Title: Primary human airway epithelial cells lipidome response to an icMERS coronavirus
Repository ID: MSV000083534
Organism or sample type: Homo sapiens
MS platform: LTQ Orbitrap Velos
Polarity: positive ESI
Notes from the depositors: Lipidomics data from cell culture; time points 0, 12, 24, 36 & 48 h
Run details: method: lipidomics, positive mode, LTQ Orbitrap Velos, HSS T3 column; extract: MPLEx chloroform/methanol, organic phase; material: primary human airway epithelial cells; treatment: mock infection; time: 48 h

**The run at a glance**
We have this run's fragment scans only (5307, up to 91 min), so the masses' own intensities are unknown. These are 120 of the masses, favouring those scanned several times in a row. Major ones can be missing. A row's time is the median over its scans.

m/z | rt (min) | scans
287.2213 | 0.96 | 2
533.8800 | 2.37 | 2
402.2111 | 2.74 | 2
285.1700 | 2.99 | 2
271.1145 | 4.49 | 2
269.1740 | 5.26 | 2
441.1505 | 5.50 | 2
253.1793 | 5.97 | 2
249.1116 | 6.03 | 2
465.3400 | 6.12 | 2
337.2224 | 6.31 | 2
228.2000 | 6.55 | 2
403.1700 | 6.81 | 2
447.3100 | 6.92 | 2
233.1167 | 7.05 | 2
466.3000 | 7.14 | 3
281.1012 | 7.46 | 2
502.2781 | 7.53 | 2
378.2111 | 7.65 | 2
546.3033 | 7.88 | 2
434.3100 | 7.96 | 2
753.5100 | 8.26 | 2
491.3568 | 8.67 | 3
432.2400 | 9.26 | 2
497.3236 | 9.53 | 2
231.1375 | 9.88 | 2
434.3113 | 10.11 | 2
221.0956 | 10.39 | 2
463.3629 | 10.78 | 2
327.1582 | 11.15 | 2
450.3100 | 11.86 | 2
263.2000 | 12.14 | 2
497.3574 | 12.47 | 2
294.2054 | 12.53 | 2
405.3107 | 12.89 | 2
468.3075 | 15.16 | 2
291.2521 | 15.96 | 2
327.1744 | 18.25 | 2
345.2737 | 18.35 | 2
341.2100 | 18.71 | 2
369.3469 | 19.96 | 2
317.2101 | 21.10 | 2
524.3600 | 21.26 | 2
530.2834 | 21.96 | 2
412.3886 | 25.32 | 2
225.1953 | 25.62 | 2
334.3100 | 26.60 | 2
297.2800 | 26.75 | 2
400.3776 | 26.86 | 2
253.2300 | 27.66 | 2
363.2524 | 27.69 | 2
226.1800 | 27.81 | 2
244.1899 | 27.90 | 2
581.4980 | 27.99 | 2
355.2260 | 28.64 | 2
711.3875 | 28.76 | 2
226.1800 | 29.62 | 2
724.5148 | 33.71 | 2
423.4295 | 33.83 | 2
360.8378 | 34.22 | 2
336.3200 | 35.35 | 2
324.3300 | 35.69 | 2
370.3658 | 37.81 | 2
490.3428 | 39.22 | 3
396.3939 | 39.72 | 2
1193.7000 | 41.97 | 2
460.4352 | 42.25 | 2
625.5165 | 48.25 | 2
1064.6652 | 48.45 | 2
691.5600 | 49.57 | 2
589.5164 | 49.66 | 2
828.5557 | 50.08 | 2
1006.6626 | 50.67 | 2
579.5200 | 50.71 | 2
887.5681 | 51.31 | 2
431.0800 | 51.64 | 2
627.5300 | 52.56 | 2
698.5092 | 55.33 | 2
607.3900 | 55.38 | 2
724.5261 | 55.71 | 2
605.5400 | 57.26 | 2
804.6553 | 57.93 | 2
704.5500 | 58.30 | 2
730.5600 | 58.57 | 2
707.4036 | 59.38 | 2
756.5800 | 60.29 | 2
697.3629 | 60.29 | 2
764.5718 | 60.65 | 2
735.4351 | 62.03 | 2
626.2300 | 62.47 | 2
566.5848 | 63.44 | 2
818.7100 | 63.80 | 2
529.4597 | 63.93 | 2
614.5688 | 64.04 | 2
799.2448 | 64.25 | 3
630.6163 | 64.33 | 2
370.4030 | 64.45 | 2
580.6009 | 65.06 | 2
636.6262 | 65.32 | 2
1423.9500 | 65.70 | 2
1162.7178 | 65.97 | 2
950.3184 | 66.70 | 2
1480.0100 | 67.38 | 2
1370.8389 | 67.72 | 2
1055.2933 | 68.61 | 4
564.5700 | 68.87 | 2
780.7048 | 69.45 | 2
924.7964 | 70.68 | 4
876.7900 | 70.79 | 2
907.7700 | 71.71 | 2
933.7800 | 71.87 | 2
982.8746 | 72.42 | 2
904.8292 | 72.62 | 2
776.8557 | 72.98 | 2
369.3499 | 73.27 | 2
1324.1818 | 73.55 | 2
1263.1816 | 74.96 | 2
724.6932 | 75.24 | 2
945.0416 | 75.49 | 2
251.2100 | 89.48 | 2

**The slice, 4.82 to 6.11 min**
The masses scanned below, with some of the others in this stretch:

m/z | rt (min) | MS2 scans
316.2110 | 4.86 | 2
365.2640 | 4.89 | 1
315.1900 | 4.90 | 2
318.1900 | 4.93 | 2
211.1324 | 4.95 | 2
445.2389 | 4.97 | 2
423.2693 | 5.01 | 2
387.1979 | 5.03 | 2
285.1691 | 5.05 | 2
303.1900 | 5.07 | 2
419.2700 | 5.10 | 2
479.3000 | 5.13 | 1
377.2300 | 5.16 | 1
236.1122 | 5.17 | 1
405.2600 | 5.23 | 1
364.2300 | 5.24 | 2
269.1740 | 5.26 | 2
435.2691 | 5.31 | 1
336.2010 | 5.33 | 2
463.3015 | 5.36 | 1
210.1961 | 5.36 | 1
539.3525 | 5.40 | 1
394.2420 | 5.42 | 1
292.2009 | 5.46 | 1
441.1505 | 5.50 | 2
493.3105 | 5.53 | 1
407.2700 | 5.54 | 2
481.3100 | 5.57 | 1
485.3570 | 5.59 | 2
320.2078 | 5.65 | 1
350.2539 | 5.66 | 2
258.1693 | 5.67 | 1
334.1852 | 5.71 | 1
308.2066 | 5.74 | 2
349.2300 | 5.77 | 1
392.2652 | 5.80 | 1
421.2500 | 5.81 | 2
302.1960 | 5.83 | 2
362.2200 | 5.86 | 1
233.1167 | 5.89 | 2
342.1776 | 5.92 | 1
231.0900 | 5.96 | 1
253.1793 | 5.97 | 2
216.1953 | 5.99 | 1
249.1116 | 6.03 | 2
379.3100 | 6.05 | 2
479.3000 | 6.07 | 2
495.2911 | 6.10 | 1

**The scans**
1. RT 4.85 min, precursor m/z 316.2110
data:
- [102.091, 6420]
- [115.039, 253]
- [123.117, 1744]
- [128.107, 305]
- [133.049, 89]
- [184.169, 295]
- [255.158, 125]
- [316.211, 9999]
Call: Likely formula C16H29NO5 ([M+H]+, ion C16H30NO5+). Confidence 0.90. Likely class: Fatty Acyls.
Candidates for C16H29NO5 [M+H]+, with the chance of each:
- COC(=O)CCC(=O)OCCN1C(C)(C)CC(O)CC1(C)C, p=0.11
- CC1(C)CC(OC(=O)CCCC(=O)O)CC(C)(C)N1CCO (in silico), p=0.03
- COC(=O)CCC(=O)OC1CC(C)(C)N(CCO)C(C)(C)C1 (in silico), p=0.03
- other, p=0.83
Assigned peaks:
- m/z 316.211 C16H30NO5+ precursor
- m/z 184.169 C11H22NO+
- m/z 128.107 C7H14NO+
- m/z 123.117 C9H15+
- m/z 102.091 C5H12NO+

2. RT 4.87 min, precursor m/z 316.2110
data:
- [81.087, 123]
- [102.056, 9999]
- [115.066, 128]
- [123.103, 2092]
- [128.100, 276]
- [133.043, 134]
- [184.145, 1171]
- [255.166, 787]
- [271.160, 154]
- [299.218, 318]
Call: Best ion formula, uncertain: C16H30NO5+.

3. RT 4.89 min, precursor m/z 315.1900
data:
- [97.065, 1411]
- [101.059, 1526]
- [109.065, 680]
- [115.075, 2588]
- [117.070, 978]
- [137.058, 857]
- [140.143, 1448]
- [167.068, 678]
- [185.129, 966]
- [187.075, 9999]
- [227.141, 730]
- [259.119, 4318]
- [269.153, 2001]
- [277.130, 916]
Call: Best ion formula, uncertain: C15H27N2O5+. This ion alone may not settle the call. Confidence 0.51.
Assigned peaks:
- m/z 187.075 C12H11O2+
- m/z 185.129 C9H17N2O2+
- m/z 140.143 C9H18N+
- m/z 117.070 C9H9+
- m/z 115.075 C6H11O2+
- m/z 109.065 C7H9O+
- m/z 101.059 C5H9O2+
- m/z 97.065 C6H9O+

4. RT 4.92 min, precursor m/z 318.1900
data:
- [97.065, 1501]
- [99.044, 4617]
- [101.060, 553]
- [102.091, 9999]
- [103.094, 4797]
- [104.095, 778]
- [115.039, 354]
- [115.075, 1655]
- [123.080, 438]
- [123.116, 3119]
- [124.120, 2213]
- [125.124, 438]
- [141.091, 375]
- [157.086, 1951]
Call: Best ion formula, uncertain: C15H28NO6+. Confidence 0.50.
Assigned peaks:
- m/z 157.086 C8H13O3+
- m/z 123.116 C9H15+
- m/z 123.080 C8H11O+
- m/z 115.075 C6H11O2+
- m/z 101.060 C5H9O2+
- m/z 99.044 C5H7O2+
- m/z 97.065 C6H9O+

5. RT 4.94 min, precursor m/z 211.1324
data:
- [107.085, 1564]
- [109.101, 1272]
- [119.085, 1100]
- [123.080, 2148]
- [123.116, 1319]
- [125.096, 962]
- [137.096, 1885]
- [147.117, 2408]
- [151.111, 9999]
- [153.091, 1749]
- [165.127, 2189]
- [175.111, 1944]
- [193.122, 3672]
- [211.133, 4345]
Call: Likely formula C12H18O3 ([M+H]+, ion C12H19O3+). Confidence 0.84.
Assigned peaks:
- m/z 211.133 C12H19O3+ precursor
- m/z 193.122 C12H17O2+
- m/z 175.111 C12H15O+
- m/z 165.127 C11H17O+
- m/z 153.091 C9H13O2+
- m/z 151.111 C10H15O+
- m/z 147.117 C11H15+
- m/z 137.096 C9H13O+
- m/z 125.096 C8H13O+
- m/z 123.116 C9H15+
- m/z 123.080 C8H11O+
- m/z 119.085 C9H11+
- m/z 109.101 C8H13+
- m/z 107.085 C8H11+

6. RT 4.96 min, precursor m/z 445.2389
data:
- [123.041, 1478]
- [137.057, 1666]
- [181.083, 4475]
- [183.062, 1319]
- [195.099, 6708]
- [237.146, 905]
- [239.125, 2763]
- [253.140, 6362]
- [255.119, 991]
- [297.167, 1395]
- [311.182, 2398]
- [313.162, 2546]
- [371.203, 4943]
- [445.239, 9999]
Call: Best ion formula, uncertain: C20H38NaO9+. Confidence 0.69.
Assigned peaks:
- m/z 445.239 C20H38NaO9+ precursor
- m/z 371.203 C17H32NaO7+
- m/z 313.162 C14H26NaO6+
- m/z 311.182 C15H28NaO5+
- m/z 297.167 C14H26NaO5+
- m/z 255.119 C11H20NaO5+
- m/z 253.140 C12H22NaO4+
- m/z 239.125 C11H20NaO4+
- m/z 237.146 C12H22NaO3+
- m/z 195.099 C9H16NaO3+
- m/z 183.062 C7H12NaO4+
- m/z 181.083 C8H14NaO3+
- m/z 137.057 C6H10NaO2+
- m/z 123.041 C5H8NaO2+

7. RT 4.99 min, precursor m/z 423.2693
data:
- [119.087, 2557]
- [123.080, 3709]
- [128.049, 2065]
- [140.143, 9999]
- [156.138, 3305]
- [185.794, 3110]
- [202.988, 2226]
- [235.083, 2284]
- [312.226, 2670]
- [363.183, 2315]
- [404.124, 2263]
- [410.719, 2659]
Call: By mass alone: 156.138 C9H18NO+, 140.143 C9H18N+, 128.049 C9H6N+.

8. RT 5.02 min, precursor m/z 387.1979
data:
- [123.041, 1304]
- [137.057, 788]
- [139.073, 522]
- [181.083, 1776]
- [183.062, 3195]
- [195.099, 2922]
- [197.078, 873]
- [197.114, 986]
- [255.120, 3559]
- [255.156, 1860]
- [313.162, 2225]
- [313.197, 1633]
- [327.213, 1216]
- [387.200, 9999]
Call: Likely formula C17H32O8 ([M+Na]+, ion C17H32NaO8+). Confidence 0.84.
Assigned peaks:
- m/z 387.200 C17H32NaO8+ precursor
- m/z 313.197 C15H30NaO5+
- m/z 313.162 C14H26NaO6+
- m/z 255.156 C12H24NaO4+
- m/z 255.120 C11H20NaO5+
- m/z 197.114 C9H18NaO3+
- m/z 197.078 C8H14NaO4+
- m/z 195.099 C9H16NaO3+
- m/z 183.062 C7H12NaO4+
- m/z 181.083 C8H14NaO3+
- m/z 139.073 C6H12NaO2+
- m/z 137.057 C6H10NaO2+
- m/z 123.041 C5H8NaO2+

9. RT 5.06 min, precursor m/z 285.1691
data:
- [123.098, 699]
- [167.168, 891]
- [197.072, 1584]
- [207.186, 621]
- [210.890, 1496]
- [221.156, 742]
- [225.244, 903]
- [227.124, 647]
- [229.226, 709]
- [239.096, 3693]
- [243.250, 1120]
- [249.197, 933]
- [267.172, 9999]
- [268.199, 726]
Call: Best ion formula, uncertain: C15H25O5+. This scan alone may not settle the call. Some main peaks are unassigned, so the spectrum may be mixed.

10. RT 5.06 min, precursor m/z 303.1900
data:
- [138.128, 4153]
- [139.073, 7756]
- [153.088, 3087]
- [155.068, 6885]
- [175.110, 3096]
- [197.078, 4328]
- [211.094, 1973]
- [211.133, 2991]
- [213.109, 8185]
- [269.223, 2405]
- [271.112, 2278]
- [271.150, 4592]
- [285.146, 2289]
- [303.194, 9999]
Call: By mass alone: 138.128 C9H16N+.

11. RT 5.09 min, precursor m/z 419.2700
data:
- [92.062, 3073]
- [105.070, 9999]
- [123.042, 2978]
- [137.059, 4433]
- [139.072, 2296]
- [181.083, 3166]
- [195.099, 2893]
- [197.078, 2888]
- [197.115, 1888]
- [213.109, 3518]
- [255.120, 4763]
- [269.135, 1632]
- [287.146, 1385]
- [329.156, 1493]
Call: By mass alone: 105.070 C8H9+.

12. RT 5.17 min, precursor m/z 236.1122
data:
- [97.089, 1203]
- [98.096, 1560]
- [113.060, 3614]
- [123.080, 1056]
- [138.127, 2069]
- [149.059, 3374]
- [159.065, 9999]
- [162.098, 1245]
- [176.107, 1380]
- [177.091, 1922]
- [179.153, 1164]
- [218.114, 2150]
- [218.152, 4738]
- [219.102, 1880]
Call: Best ion formula, uncertain: C9H18NO6+. This spectrum alone may not be enough to confirm it.

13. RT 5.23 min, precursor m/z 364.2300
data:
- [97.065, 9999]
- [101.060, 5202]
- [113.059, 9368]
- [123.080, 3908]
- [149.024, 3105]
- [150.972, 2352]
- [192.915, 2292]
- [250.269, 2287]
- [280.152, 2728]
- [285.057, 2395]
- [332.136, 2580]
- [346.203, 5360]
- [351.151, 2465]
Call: Best ion formula, uncertain: C17H34NO7+. This scan alone may not settle the call. Confidence 0.84.
Assigned peaks:
- m/z 123.080 C8H11O+
- m/z 113.059 C6H9O2+
- m/z 101.060 C5H9O2+
- m/z 97.065 C6H9O+

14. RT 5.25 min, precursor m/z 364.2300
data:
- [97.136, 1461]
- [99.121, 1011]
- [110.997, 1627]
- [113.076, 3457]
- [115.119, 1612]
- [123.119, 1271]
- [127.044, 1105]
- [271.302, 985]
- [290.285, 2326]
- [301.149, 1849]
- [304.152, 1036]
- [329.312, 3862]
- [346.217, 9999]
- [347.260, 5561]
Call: Not annotated.

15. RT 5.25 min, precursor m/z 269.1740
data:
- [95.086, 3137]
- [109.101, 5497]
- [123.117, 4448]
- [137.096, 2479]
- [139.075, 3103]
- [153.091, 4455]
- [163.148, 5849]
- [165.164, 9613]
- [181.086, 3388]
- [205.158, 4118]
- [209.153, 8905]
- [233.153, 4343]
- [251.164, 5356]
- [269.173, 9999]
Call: The ion is C15H25O4+. Confidence 0.99.
Assigned peaks:
- m/z 269.173 C15H25O4+ precursor
- m/z 251.164 C15H23O3+
- m/z 233.153 C15H21O2+
- m/z 209.153 C13H21O2+
- m/z 205.158 C14H21O+
- m/z 181.086 C10H13O3+
- m/z 165.164 C12H21+
- m/z 163.148 C12H19+
- m/z 153.091 C9H13O2+
- m/z 139.075 C8H11O2+
- m/z 137.096 C9H13O+
- m/z 123.117 C9H15+
- m/z 109.101 C8H13+
- m/z 95.086 C7H11+

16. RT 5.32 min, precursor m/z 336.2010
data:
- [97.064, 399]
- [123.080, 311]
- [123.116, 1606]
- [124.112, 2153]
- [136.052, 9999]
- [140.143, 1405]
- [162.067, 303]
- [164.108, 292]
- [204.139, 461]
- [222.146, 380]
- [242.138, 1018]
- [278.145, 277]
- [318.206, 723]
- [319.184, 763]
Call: By mass alone: 140.143 C9H18N+, 124.112 C8H14N+, 123.116 C9H15+.

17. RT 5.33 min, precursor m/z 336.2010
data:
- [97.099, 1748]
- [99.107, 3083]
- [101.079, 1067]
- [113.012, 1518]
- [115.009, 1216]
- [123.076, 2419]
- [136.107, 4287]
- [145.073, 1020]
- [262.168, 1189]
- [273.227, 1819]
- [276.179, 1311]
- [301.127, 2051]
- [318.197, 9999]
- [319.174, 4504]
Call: Precursor loses NH3 to 319.174.

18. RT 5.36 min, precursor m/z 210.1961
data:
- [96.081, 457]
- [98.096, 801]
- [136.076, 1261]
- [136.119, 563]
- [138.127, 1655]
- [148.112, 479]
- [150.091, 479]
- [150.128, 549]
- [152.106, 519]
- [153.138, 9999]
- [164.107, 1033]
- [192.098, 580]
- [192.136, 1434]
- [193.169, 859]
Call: Best ion formula, uncertain: C12H24N3+. This spectrum alone may not be enough to confirm it. Confidence 0.83.
Assigned peaks:
- m/z 193.169 C12H21N2+
- m/z 153.138 C9H17N2+
- m/z 150.128 C10H16N+
- m/z 138.127 C9H16N+
- m/z 98.096 C6H12N+
- m/z 96.081 C6H10N+

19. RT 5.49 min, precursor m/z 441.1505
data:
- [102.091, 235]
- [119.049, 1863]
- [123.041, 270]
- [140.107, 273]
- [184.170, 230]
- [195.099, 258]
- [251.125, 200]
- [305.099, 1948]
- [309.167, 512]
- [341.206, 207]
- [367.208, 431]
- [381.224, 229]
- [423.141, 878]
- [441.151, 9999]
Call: Likely formula C22H26O8 ([M+Na]+, ion C22H26NaO8+). Confidence 0.91. Likely class: Benzene and substituted derivatives.
Candidates for C22H26O8 [M+Na]+, with the chance of each:
- Cc1ccc(C(=O)OCC(O)C(O)C(O)C(O)COC(=O)c2ccc(C)cc2)cc1 (in silico), p=0.13
- O=C(Cc1ccccc1)OCC(O)C(O)C(O)C(O)COC(=O)Cc1ccccc1, p=0.03
- other, p=0.84
Assigned peaks:
- m/z 441.151 C22H26NaO8+ precursor
- m/z 423.141 C22H24NaO7+
- m/z 305.099 C14H18NaO6+
- m/z 251.125 C12H20NaO4+
- m/z 195.099 C9H16NaO3+
- m/z 123.041 C5H8NaO2+
- m/z 119.049 C8H7O+

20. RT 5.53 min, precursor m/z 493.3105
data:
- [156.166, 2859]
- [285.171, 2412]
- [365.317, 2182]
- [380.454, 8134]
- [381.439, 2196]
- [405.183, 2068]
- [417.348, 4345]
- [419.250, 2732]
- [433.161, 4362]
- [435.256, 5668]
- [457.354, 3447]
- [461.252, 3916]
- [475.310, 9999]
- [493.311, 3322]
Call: No annotation.

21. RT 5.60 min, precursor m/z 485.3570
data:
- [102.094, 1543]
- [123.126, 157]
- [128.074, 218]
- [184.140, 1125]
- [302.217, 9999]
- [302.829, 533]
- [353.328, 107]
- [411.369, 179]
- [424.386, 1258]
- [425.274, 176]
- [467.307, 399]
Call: The ion is C26H49N2O6+. This scan alone may not settle the call.

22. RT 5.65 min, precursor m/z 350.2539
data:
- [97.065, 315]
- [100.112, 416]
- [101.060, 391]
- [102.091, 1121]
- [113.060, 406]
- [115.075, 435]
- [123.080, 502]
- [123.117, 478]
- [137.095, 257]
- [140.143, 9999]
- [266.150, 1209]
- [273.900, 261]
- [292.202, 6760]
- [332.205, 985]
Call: By mass alone: 140.143 C9H18N+, 102.091 C5H12NO+.

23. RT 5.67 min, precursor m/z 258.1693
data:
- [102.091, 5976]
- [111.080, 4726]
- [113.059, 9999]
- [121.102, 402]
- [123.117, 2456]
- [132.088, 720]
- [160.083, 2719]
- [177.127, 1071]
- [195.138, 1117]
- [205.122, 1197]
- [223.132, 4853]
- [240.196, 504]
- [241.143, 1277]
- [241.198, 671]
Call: The ion is C13H24NO4+. Confidence 1.00.
Assigned peaks:
- m/z 241.143 C13H21O4+
- m/z 223.132 C13H19O3+
- m/z 205.122 C13H17O2+
- m/z 195.138 C12H19O2+
- m/z 177.127 C12H17O+
- m/z 123.117 C9H15+
- m/z 121.102 C9H13+
- m/z 113.059 C6H9O2+
- m/z 111.080 C7H11O+

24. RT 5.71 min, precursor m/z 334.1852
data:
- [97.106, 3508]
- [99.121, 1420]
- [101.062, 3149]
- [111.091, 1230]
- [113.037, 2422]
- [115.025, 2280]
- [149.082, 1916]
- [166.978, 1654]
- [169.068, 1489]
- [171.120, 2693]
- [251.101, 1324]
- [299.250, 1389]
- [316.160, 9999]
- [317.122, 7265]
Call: By mass alone: 111.091 C6H11N2+.

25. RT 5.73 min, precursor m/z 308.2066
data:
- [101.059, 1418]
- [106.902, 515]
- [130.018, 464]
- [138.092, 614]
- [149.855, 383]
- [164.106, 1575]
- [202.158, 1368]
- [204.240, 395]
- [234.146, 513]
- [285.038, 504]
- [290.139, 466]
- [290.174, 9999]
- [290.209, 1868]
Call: No annotation.

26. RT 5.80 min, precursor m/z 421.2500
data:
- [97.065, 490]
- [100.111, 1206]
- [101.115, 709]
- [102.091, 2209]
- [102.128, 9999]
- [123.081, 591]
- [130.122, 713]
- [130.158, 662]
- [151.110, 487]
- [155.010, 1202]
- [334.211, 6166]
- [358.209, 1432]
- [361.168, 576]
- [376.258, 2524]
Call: By mass alone: 123.081 C8H11O+, 102.128 C6H16N+, 102.091 C5H12NO+, 100.111 C6H14N+.

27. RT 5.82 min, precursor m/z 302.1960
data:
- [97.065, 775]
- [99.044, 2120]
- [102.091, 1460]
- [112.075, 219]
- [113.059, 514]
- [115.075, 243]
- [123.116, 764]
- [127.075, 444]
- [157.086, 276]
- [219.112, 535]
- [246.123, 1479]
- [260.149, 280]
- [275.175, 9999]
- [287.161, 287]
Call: By mass alone: 123.116 C9H15+, 99.044 C5H7O2+.

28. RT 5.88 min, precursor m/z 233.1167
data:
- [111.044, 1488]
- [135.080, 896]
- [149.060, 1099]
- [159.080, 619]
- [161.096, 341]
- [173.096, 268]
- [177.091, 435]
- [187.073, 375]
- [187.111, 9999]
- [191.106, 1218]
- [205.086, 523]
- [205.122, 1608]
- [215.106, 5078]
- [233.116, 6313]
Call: Likely formula C14H16O3 ([M+H]+, ion C14H17O3+). Confidence 0.70.
Assigned peaks:
- m/z 233.116 C14H17O3+ precursor
- m/z 215.106 C14H15O2+
- m/z 205.122 C13H17O2+
- m/z 205.086 C12H13O3+
- m/z 191.106 C12H15O2+
- m/z 187.111 C13H15O+
- m/z 177.091 C11H13O2+
- m/z 159.080 C11H11O+
- m/z 149.060 C9H9O2+
- m/z 135.080 C9H11O+
- m/z 111.044 C6H7O2+

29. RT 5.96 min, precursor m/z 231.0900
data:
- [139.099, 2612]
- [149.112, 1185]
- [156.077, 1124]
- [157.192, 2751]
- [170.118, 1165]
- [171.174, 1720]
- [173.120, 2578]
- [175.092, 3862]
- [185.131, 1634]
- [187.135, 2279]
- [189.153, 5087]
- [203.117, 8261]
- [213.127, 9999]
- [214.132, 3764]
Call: By mass alone: 170.118 C9H16NO2+.

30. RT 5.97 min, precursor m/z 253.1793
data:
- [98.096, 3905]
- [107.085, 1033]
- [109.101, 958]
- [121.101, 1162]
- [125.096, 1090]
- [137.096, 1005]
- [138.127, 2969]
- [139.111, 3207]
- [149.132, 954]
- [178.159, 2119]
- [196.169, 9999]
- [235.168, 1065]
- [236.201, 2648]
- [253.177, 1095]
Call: Likely formula C15H24O3 ([M+H]+, ion C15H25O3+). Some main peaks are unassigned, so the spectrum may be mixed.

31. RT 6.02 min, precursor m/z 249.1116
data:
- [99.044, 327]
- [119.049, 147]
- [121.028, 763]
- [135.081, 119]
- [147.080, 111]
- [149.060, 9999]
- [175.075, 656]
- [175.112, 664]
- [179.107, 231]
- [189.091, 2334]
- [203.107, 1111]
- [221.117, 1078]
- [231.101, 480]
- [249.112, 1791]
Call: The ion is C14H17O4+. Confidence 1.00.
Assigned peaks:
- m/z 249.112 C14H17O4+ precursor
- m/z 231.101 C14H15O3+
- m/z 221.117 C13H17O3+
- m/z 203.107 C13H15O2+
- m/z 189.091 C12H13O2+
- m/z 175.112 C12H15O+
- m/z 175.075 C11H11O2+
- m/z 149.060 C9H9O2+
- m/z 121.028 C7H5O2+

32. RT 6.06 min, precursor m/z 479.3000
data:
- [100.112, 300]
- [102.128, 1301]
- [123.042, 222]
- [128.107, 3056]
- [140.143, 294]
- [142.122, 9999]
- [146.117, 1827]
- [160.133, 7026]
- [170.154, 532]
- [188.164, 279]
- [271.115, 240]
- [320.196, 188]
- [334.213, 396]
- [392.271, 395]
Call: Ranked ion formulas (unconfirmed): C28H39N4O3+ 0.12. By mass alone: 170.154 C10H20NO+, 128.107 C7H14NO+, 102.128 C6H16N+.

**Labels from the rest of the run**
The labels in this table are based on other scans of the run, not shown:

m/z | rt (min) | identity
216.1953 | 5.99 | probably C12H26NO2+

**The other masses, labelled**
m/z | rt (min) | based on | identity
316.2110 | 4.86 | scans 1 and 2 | probably C16H29NO5 [M+H]+
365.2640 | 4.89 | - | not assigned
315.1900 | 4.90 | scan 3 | tentatively C15H27N2O5+
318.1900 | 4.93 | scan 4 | tentatively C15H28NO6+
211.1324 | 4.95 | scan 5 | probably C12H18O3 [M+H]+
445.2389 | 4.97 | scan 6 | tentatively C20H38NaO9+
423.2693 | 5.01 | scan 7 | not assigned
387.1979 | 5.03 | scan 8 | probably C17H32O8 [M+Na]+
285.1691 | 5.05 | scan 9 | tentatively C15H25O5+ (the spectrum may be mixed)
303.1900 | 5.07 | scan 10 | not assigned
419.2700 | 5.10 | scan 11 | not assigned
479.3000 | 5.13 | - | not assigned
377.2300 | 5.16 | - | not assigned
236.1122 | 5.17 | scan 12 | tentatively C9H18NO6+
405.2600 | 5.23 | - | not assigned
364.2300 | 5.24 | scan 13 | tentatively C17H34NO7+
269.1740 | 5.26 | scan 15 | C15H25O4+
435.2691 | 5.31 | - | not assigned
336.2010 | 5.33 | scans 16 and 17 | not assigned
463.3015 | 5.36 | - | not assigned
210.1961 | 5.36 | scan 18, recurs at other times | tentatively C12H24N3+ (perhaps background, or a peak's tail)
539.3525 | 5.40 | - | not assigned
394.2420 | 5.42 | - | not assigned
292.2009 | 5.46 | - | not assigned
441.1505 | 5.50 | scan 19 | probably C22H26O8 [M+Na]+
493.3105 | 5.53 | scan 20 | not assigned
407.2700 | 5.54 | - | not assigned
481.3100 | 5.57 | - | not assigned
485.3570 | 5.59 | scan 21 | probably C26H49N2O6+
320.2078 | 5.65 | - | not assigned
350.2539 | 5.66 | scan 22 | not assigned
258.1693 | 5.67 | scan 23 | C13H24NO4+
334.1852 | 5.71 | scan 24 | not assigned
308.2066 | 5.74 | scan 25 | not assigned
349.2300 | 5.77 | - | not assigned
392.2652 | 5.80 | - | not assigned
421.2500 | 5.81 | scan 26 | not assigned
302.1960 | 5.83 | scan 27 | not assigned
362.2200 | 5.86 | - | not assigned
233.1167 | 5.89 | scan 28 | probably C14H16O3 [M+H]+
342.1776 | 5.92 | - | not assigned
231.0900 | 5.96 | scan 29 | not assigned
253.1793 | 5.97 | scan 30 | probably C15H24O3 [M+H]+ (the spectrum may be mixed)
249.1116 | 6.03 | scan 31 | C14H17O4+
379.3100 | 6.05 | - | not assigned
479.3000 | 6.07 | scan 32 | not assigned
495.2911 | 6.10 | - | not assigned